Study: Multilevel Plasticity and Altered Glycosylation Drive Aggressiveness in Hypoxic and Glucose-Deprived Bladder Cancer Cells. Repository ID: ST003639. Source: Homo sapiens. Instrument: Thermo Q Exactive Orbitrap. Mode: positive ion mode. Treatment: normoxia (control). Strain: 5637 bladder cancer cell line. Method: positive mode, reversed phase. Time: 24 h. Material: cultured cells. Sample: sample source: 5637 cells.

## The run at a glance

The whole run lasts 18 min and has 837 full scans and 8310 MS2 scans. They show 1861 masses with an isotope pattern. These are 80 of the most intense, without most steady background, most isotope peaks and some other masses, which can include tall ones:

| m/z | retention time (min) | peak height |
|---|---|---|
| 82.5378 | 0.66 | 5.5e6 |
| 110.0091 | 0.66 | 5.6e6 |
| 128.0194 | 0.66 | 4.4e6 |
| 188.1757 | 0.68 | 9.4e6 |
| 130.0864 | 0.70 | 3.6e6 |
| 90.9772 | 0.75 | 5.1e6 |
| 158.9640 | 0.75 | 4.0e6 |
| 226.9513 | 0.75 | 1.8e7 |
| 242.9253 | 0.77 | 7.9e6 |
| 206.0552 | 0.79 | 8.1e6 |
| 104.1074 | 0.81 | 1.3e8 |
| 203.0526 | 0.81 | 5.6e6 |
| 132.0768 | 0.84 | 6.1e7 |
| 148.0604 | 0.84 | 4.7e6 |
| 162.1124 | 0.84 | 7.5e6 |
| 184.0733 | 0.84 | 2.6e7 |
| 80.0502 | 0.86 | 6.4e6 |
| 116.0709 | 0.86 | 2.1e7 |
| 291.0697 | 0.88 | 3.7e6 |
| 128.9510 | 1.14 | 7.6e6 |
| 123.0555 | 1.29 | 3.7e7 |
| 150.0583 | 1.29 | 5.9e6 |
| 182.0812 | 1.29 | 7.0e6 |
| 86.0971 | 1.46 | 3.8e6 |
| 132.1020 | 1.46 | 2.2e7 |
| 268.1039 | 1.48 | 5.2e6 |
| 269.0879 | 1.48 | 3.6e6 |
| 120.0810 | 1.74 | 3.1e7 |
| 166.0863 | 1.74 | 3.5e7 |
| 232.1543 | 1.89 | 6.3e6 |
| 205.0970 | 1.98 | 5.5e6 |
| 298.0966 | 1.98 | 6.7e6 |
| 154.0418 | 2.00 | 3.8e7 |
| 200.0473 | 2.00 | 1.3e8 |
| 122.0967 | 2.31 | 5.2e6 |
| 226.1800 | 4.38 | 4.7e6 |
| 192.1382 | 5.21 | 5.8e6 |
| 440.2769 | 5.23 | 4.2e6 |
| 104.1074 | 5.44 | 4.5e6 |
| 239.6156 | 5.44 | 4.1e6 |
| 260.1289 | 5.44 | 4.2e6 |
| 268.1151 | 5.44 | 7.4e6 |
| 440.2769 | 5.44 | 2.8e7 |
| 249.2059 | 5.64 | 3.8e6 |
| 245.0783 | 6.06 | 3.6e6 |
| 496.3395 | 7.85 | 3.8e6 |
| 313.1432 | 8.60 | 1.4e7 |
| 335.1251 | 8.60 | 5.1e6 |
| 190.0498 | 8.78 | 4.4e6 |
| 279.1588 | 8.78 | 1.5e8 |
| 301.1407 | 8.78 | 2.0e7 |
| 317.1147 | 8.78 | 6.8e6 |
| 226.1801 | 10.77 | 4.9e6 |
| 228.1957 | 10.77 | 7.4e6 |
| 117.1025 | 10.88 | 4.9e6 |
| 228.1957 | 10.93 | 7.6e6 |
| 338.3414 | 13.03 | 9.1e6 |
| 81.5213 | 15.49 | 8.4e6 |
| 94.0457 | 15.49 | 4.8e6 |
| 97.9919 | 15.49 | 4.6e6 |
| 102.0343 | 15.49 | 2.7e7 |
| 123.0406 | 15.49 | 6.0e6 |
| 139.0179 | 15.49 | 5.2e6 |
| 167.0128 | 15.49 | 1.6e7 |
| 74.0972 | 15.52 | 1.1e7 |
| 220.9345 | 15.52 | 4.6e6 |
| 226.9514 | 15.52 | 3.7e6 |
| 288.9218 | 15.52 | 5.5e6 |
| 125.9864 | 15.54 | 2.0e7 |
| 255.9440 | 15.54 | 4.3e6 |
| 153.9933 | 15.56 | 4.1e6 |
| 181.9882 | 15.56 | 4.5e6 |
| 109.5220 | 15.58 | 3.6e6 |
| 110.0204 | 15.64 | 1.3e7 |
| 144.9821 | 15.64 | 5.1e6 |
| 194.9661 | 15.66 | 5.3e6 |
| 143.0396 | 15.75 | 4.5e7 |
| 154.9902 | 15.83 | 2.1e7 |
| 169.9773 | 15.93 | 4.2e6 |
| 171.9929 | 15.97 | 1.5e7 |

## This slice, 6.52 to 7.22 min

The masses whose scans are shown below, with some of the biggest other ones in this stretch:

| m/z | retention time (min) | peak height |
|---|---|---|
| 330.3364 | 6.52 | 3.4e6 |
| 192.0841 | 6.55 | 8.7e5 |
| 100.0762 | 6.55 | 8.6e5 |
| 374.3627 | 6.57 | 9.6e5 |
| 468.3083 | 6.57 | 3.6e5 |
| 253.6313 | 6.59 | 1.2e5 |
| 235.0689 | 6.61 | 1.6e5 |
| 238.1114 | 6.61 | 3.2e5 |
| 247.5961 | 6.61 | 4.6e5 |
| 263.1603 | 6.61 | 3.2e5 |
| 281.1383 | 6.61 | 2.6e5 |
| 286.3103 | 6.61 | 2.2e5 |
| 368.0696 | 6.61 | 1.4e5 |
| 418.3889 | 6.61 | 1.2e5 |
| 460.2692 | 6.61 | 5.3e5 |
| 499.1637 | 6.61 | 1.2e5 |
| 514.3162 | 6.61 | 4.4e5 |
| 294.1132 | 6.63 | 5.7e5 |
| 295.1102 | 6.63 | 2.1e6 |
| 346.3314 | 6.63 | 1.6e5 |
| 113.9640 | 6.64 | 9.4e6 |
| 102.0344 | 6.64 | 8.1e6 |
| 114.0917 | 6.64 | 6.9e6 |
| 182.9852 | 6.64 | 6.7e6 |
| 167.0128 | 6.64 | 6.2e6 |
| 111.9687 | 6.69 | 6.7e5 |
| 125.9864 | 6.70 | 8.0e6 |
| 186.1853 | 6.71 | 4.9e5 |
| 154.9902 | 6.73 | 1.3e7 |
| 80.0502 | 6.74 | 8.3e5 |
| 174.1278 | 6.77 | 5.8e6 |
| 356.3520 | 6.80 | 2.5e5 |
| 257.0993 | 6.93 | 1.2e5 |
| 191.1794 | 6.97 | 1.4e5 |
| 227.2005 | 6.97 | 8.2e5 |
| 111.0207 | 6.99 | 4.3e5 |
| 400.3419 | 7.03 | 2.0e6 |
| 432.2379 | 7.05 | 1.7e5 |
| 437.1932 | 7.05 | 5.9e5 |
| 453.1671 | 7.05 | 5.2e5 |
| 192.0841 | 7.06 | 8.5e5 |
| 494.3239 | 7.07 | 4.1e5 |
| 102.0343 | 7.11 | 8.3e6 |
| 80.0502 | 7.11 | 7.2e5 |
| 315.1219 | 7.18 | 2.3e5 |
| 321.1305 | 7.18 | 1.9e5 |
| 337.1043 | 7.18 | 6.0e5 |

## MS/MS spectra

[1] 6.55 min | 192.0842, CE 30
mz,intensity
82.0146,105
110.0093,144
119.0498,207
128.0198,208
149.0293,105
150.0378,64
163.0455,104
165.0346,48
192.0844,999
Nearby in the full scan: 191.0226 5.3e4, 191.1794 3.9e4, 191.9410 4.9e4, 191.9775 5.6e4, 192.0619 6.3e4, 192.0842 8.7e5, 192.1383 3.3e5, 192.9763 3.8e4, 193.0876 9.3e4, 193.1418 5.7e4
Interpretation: Tentative composition C11H14NS+. This spectrum alone may not be enough to confirm it.

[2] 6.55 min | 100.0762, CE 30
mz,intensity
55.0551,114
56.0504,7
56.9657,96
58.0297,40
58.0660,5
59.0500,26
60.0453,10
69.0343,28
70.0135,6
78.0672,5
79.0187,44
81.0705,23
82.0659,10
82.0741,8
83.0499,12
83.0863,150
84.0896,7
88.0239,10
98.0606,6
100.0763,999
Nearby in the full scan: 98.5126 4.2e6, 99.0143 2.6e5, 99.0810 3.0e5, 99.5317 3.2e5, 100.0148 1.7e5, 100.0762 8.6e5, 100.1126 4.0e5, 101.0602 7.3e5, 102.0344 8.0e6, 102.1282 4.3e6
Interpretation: Tentative composition C5H10NO+. The spectrum may be mixed.

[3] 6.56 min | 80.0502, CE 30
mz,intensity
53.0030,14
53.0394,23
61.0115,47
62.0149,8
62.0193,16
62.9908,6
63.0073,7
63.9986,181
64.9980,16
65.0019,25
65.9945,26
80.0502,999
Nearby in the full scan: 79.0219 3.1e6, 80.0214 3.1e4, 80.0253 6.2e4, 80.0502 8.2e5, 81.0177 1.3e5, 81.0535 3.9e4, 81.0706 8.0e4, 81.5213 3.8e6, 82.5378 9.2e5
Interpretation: Precursor loses HCN to 53.0394. Fragments with one fitting formula: 53.0394 C4H5+. No confident formula. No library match.

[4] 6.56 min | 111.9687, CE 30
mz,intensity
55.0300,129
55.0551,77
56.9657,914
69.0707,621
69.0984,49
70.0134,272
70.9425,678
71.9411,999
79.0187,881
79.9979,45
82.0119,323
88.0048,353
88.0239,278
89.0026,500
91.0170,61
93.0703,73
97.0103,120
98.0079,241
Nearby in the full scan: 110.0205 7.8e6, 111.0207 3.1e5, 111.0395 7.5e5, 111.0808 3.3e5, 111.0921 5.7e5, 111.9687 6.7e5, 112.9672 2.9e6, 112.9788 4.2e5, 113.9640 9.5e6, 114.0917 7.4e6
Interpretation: No confident formula. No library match.

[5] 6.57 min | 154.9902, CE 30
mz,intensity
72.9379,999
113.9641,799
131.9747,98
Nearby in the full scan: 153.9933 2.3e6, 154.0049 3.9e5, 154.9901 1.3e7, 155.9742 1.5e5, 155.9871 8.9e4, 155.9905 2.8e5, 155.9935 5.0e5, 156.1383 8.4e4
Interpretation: Reads as inorganic or metal-containing ion.

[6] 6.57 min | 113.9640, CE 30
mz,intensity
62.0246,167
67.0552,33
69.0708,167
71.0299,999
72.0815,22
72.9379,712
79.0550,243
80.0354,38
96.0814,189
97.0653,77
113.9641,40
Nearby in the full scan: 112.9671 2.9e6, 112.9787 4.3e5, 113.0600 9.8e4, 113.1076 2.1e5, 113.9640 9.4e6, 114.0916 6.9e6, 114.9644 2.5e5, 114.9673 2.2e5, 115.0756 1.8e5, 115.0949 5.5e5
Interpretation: No confident formula. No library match.

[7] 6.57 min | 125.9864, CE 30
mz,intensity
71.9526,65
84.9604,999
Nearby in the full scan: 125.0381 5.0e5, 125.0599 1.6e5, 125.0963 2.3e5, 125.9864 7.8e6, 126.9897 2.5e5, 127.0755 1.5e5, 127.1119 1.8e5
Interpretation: Reads as inorganic or metal-containing ion.

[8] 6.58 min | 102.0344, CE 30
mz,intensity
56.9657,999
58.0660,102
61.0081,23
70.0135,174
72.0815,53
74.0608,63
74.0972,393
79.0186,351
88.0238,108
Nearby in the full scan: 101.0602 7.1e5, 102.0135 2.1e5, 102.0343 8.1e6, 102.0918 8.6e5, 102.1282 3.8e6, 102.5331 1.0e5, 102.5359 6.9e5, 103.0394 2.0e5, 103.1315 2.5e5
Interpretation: No confident formula. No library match.

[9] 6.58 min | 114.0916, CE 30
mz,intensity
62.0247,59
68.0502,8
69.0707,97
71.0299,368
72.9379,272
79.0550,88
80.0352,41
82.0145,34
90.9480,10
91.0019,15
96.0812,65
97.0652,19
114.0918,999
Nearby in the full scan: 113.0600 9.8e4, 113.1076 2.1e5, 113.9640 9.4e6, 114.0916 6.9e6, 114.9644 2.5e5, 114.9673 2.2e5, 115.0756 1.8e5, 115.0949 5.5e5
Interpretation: Tentative composition C6H12NO+. The spectrum may be mixed.

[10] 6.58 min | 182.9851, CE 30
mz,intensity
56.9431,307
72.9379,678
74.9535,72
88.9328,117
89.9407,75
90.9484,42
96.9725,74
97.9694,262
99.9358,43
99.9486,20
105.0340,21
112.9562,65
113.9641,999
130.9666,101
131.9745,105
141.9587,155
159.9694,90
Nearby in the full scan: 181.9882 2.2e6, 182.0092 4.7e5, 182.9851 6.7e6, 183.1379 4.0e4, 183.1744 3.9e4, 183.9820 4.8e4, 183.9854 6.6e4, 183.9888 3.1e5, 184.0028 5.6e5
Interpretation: Reads as inorganic or metal-containing ion.

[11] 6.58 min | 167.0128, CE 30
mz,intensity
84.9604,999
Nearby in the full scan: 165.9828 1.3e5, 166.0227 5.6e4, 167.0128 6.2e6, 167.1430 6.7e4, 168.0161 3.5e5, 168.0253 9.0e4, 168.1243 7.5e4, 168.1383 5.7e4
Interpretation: Reads as inorganic or metal-containing ion.

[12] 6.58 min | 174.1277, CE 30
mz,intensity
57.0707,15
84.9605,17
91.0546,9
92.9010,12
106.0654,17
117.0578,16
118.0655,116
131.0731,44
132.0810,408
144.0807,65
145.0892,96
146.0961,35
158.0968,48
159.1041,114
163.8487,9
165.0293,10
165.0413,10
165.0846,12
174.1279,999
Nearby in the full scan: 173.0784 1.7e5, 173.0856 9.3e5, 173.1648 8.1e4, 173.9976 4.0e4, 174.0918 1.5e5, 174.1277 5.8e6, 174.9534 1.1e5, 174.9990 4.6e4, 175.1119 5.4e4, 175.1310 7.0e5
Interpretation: [M+H]+ of C12H15N, probably 2,2,4-Trimethyl-1,2-dihydroquinoline, CC1=CC(C)(C)Nc2ccccc21.
Peaks: 106.0654 C7H8N+ (loss of C5H8); 118.0655 C8H8N+ (loss of C4H8); 131.0731 C9H9N+•; 132.0810 C9H10N+ (loss of C3H6); 144.0807 C10H10N+ (loss of C2H6); 145.0892 C10H11N+•; 146.0961 C10H12N+ (loss of C2H4); 158.0968 C11H12N+ (loss of CH4); 159.1041 C11H13N+•; 174.1279 C12H16N+ precursor
Possible structures for C12H15N [M+H]+ (probability): 2,2,4-Trimethyl-1,2-dihydroquinoline, CC1=CC(C)(C)Nc2ccccc21 (88%); something else (12%)

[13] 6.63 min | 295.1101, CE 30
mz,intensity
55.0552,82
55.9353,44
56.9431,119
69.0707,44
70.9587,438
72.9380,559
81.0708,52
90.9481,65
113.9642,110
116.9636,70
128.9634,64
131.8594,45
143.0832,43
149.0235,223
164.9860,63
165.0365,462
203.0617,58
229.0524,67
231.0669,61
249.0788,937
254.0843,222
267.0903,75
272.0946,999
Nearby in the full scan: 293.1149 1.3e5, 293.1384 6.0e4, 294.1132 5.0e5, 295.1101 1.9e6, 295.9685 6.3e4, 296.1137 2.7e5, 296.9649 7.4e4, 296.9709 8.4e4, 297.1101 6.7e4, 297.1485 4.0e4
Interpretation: Reads as iron adduct ion (FeC13H23N2O2+).

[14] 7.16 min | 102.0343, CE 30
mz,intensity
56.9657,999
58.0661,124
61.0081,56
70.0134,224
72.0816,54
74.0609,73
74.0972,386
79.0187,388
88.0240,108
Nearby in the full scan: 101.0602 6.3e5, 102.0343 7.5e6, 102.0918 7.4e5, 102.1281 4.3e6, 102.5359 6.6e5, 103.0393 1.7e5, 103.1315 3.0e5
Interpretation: No confident formula. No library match.

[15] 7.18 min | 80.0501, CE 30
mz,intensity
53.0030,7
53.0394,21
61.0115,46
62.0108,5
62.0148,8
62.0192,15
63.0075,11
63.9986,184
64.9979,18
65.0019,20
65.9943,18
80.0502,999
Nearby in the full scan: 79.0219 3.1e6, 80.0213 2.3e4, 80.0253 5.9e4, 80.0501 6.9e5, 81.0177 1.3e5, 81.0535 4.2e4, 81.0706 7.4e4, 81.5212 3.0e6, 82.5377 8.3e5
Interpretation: Precursor loses HCN to 53.0394. Fragments with one fitting formula: 53.0394 C4H5+. No confident formula. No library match.

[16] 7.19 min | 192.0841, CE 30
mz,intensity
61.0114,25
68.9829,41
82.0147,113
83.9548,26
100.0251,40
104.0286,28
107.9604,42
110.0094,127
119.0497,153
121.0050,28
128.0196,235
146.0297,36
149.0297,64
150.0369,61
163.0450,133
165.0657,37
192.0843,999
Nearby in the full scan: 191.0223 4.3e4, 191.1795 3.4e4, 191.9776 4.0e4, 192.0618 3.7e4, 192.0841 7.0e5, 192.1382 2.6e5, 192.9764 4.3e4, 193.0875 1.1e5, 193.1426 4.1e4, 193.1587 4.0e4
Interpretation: Tentative composition C11H14NS+. This spectrum alone may not be enough to confirm it.

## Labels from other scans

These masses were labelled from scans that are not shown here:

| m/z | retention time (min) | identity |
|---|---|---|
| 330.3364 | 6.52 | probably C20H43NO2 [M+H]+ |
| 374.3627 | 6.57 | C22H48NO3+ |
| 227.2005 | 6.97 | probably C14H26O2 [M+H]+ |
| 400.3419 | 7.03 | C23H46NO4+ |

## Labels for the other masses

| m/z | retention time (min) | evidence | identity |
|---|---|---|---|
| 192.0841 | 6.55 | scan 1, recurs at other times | tentatively C11H14NS+ (perhaps background, or a peak's tail) |
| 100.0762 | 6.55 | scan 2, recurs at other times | tentatively C5H10NO+ (the spectrum may be mixed) (perhaps background, or a peak's tail) |
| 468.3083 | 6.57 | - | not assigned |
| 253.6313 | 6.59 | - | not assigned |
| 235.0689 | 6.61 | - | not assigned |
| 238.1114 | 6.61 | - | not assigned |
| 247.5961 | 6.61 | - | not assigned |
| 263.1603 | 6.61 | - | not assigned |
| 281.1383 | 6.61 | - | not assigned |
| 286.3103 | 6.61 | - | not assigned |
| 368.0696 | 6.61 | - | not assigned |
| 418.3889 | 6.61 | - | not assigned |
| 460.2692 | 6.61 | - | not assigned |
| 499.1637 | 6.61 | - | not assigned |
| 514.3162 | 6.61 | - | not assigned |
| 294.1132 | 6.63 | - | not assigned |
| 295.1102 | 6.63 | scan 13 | probably an iron adduct ion |
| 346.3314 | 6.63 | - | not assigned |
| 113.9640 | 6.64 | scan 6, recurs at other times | not assigned (perhaps background, or a peak's tail) |
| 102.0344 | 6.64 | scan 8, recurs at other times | not assigned (perhaps background, or a peak's tail) |
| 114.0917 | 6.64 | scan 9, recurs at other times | tentatively C6H12NO+ (the spectrum may be mixed) (perhaps background, or a peak's tail) |
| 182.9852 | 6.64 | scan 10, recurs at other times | probably an inorganic or metal-containing ion (perhaps background, or a peak's tail) |
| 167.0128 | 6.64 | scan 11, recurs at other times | probably an inorganic or metal-containing ion (perhaps background, or a peak's tail) |
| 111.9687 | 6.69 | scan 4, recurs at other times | not assigned (perhaps background, or a peak's tail) |
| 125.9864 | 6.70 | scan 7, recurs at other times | probably an inorganic or metal-containing ion (perhaps background, or a peak's tail) |
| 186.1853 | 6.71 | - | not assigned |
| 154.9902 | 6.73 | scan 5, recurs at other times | probably an inorganic or metal-containing ion (perhaps background, or a peak's tail) |
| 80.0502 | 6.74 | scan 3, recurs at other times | not assigned (perhaps background, or a peak's tail) |
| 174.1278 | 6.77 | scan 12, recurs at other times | likely 2,2,4-Trimethyl-1,2-dihydroquinoline, C12H15N [M+H]+, usually a lab contaminant (perhaps background, or a peak's tail) |
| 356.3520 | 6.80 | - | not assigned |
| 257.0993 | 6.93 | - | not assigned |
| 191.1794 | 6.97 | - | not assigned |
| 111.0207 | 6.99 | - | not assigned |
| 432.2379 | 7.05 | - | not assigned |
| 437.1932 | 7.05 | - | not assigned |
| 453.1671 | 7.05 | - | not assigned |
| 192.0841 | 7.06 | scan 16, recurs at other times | tentatively C11H14NS+ (perhaps background, or a peak's tail) |
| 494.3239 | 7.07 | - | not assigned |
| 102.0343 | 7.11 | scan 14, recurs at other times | not assigned (perhaps background, or a peak's tail) |
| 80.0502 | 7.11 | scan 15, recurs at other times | not assigned (perhaps background, or a peak's tail) |
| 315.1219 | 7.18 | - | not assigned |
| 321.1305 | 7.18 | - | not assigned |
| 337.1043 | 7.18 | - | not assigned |